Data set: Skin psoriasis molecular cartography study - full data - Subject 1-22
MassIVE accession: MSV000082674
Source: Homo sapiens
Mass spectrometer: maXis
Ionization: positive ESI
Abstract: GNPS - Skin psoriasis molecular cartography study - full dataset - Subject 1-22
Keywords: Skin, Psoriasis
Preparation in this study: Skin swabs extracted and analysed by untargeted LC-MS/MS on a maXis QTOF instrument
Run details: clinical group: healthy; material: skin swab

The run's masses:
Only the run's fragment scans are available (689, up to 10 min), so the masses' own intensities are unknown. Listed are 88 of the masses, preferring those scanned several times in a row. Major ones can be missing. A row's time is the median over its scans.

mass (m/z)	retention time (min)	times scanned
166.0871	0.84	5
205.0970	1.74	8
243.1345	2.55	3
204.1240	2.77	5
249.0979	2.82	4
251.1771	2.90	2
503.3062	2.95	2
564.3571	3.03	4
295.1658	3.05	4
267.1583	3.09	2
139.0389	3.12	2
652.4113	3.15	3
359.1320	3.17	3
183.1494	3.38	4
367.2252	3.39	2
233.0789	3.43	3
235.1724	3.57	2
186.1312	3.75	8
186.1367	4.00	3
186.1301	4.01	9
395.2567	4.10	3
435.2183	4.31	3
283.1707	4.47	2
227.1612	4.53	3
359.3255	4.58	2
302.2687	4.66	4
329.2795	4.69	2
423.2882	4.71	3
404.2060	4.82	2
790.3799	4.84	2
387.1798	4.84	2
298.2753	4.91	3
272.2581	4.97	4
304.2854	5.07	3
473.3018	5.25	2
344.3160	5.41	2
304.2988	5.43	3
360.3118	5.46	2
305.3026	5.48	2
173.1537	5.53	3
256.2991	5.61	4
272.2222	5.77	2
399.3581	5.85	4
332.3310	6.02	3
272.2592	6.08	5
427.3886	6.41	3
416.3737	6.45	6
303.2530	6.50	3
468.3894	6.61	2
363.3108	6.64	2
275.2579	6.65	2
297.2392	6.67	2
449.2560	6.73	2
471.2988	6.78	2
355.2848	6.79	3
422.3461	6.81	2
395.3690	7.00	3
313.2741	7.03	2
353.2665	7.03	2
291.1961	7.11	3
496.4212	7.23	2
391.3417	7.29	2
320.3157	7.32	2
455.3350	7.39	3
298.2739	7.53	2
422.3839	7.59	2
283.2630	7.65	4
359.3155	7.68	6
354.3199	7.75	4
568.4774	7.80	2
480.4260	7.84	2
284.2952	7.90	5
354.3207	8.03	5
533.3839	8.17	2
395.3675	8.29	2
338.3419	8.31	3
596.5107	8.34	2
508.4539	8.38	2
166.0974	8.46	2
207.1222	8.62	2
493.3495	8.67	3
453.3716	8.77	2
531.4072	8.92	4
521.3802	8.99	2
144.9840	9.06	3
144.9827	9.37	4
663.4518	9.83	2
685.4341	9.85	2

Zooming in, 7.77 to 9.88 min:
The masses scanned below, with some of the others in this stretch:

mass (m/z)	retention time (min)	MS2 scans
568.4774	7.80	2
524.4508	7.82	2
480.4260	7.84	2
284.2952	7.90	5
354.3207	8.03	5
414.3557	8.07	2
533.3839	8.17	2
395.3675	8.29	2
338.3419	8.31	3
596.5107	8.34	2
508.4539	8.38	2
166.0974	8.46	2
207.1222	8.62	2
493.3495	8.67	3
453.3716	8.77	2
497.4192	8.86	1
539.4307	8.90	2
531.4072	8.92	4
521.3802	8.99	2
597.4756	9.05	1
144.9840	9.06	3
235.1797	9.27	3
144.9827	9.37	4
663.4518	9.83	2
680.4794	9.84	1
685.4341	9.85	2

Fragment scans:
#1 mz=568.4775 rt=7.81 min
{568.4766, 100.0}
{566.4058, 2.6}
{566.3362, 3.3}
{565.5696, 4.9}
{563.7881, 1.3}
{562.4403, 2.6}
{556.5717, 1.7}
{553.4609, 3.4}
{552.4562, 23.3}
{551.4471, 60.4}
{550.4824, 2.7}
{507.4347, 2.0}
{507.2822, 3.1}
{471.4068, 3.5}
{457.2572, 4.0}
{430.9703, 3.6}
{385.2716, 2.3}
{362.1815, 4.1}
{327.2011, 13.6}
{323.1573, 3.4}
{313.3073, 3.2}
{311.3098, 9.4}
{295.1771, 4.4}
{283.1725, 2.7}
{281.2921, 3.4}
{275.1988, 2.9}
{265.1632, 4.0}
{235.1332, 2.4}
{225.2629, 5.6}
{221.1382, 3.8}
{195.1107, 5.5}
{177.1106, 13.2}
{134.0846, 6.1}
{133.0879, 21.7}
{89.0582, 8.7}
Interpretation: The ion is C30H66NO8+. Class: Organooxygen compounds.

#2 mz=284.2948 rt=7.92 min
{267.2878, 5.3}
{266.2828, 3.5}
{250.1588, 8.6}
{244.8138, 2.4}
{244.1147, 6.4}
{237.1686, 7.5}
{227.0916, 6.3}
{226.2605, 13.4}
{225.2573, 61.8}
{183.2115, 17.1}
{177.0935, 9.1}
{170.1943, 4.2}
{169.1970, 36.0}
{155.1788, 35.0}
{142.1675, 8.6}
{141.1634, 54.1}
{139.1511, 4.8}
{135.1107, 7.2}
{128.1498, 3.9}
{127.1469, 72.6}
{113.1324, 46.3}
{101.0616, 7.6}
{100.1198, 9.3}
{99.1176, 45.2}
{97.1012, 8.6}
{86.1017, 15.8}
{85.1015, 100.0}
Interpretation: Fragments: 225.2573 C16H33+, 141.1634 C10H21+, 127.1469 C9H19+, 85.1015 C6H13+. The ion is C18H38NO+.

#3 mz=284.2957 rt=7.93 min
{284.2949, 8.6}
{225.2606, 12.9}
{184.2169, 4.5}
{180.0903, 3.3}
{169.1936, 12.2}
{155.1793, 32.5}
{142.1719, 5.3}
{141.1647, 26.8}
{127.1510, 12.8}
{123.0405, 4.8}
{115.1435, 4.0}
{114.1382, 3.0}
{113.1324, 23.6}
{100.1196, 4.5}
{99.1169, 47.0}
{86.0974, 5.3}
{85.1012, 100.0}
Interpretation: The ion is C18H38NO+.

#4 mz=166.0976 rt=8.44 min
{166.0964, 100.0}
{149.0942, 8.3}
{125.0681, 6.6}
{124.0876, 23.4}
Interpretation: Likely formula C8H11N3O ([M+H]+, ion C8H12N3O+).
Chance of each structure for C8H11N3O [M+H]+:
  N-(4,6-dimethylpyrimidin-2-yl)acetamide, CC(=O)Nc1nc(C)cc(C)n1: 15%
  none of these: 85%

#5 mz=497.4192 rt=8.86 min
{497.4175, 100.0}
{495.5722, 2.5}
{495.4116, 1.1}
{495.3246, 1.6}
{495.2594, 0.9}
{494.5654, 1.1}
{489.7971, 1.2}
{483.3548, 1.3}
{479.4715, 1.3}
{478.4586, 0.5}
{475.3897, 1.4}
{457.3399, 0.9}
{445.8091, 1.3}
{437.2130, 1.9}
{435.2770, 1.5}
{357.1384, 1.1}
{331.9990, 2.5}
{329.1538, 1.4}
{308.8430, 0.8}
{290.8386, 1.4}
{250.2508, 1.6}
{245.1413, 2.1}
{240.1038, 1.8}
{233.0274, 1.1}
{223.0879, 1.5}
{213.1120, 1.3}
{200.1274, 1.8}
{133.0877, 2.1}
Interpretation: Tentative composition C30H57O5+. Another ion of the same compound would help confirm this.

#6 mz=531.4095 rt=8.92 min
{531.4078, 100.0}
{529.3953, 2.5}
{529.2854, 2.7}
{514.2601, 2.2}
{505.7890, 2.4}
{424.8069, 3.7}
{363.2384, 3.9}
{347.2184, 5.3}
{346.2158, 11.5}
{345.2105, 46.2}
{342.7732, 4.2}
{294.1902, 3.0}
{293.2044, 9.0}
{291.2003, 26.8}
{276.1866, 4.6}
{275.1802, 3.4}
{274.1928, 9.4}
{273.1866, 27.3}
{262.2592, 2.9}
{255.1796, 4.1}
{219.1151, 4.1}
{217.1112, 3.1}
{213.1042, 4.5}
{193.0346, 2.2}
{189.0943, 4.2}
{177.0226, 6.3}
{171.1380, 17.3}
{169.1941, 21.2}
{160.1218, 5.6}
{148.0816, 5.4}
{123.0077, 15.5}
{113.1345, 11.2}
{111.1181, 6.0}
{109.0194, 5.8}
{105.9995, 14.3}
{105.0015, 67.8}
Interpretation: Fragments: 345.2105 C18H33O4S+, 291.2003 C15H31O3S+, 105.0015 C3H5O2S+. [M+H]+ of C30H58O5S; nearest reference CCCCCCCCCCCCOC(=O)CCSCCC(=O)OCCCCCCC(O)CCCCC, or a close isomer. Chain, branch and double-bond positions are not determined. Class: Organic acids and derivatives / Carboxylic acids and derivatives.

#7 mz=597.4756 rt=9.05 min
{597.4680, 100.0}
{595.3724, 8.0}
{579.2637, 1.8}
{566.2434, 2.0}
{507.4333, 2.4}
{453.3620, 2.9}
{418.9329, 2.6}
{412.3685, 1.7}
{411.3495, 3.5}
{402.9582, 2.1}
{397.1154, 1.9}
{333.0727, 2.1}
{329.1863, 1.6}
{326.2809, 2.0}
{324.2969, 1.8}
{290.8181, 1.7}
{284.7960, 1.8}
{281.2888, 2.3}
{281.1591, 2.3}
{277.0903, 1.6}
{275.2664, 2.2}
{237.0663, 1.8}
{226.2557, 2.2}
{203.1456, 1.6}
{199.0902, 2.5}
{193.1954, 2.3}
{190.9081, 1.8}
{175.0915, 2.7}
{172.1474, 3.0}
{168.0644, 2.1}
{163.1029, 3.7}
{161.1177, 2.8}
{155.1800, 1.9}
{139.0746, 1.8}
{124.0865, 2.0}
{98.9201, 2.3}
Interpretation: Small ions: 161.1177 C8H17O3+, 155.1800 C11H23+.

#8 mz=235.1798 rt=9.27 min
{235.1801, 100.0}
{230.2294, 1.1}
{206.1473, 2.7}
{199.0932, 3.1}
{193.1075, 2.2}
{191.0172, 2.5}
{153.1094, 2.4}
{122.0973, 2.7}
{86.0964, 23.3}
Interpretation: Likely formula C14H22N2O ([M+H]+, ion C14H23N2O+).

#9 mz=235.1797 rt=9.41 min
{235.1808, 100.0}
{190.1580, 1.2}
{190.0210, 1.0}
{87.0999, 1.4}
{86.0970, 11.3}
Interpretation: Assigned product ions: 190.1580 C13H20N+, 86.0970 C5H12N+. Likely formula C14H22N2O ([M+H]+, ion C14H23N2O+).

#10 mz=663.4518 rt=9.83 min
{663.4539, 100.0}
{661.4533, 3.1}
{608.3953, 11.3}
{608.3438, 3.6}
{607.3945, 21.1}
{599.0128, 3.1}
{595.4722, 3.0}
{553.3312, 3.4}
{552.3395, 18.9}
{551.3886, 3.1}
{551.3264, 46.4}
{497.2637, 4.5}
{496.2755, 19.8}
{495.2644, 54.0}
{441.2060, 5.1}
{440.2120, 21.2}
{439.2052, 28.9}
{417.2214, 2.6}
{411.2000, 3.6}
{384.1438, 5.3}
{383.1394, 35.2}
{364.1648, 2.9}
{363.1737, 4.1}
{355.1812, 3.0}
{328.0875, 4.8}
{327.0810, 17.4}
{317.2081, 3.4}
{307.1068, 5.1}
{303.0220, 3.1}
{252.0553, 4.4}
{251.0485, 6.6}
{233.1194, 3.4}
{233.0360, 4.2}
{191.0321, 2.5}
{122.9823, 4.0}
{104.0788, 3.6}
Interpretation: Fragments: 551.3264 C34H48O4P+, 495.2644 C30H40O4P+, 439.2052 C26H32O4P+, 383.1394 C22H24O4P+. Level 3: C42H63O4P | [M+H]+ | Tris(2,4-di-tert-butylphenyl)phosphate or isomer | CC(C)(C)c1ccc(OP(=O)(Oc2ccc(C(C)(C)C)cc2C(C)(C)C)Oc2ccc(C(C)(C)C)cc2C(C)(C)C)c(C(C)(C)C)c1. Compound class: Organic acids and derivatives / Organic phosphoric acids and derivatives.

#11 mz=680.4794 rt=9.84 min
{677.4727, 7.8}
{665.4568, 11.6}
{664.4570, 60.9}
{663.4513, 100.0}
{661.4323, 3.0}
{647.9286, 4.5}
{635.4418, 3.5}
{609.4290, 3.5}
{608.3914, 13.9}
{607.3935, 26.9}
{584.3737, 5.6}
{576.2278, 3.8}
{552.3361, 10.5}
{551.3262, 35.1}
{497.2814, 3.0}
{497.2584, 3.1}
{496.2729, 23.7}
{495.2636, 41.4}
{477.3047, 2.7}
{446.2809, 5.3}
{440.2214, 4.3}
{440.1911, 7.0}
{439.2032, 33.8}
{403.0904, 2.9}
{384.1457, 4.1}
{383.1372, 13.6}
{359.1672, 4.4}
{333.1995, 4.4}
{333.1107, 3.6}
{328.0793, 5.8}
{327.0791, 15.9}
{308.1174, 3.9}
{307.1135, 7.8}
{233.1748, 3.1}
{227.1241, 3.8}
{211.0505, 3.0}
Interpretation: Comes out with scan 10, and the two masses fit one molecule, C42H63O4P, as [M+H]+ there and [M+NH4]+ here. [M+NH4]+ of C42H63O4P, probably Tris(2,4-di-tert-butylphenyl)phosphate, CC(C)(C)c1ccc(OP(=O)(Oc2ccc(C(C)(C)C)cc2C(C)(C)C)Oc2ccc(C(C)(C)C)cc2C(C)(C)C)c(C(C)(C)C)c1. Class: Organic phosphoric acids and derivatives.
Chance of each structure for C42H63O4P [M+NH4]+:
  Tris(2,4-di-tert-butylphenyl)phosphate, CC(C)(C)c1ccc(OP(=O)(Oc2ccc(C(C)(C)C)cc2C(C)(C)C)Oc2ccc(C(C)(C)C)cc2C(C)(C)C)c(C(C)(C)C)c1: 76%
  none of these: 24%

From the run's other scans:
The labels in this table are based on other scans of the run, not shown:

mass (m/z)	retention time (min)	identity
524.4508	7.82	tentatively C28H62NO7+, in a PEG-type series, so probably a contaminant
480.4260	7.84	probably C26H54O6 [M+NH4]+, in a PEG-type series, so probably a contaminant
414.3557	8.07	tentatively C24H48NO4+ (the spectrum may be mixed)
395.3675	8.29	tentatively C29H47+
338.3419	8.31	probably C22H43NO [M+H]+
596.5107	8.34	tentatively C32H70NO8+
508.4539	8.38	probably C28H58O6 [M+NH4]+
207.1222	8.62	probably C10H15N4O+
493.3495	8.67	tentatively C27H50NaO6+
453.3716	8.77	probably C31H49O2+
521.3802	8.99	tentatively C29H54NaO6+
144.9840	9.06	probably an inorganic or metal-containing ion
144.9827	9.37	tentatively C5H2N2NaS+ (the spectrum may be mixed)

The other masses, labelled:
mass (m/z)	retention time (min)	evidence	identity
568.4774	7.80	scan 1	C30H66NO8+, in a PEG-type series, so probably a contaminant
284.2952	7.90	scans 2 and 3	C18H38NO+
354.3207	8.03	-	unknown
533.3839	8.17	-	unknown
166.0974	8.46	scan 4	probably C8H11N3O [M+H]+
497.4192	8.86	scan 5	tentatively C30H57O5+
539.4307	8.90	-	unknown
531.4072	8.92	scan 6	tentatively CCCCCCCCCCCCOC(=O)CCSCCC(=O)OCCCCCCC(O)CCCCC or an isomer, C30H58O5S [M+H]+, usually a lab contaminant
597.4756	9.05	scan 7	unknown
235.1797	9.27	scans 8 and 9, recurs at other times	probably C14H22N2O [M+H]+ (perhaps background, or a peak's tail)
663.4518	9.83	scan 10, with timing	probably [M+H]+ of the molecule that gives 680.4794 (likely Tris(2,4-di-tert-butylphenyl)phosphate), usually a lab contaminant
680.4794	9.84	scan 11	likely Tris(2,4-di-tert-butylphenyl)phosphate, C42H63O4P [M+NH4]+, usually a lab contaminant
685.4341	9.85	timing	probably [M+Na]+ of the molecule that gives 680.4794 (likely Tris(2,4-di-tert-butylphenyl)phosphate), usually a lab contaminant

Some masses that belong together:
- At 9.84 min, 3 masses probably come from one molecule, likely Tris(2,4-di-tert-butylphenyl)phosphate (C42H63O4P), usually a lab contaminant: 680.4794 [M+NH4]+, 663.4518 [M+H]+ and 685.4341 [M+Na]+.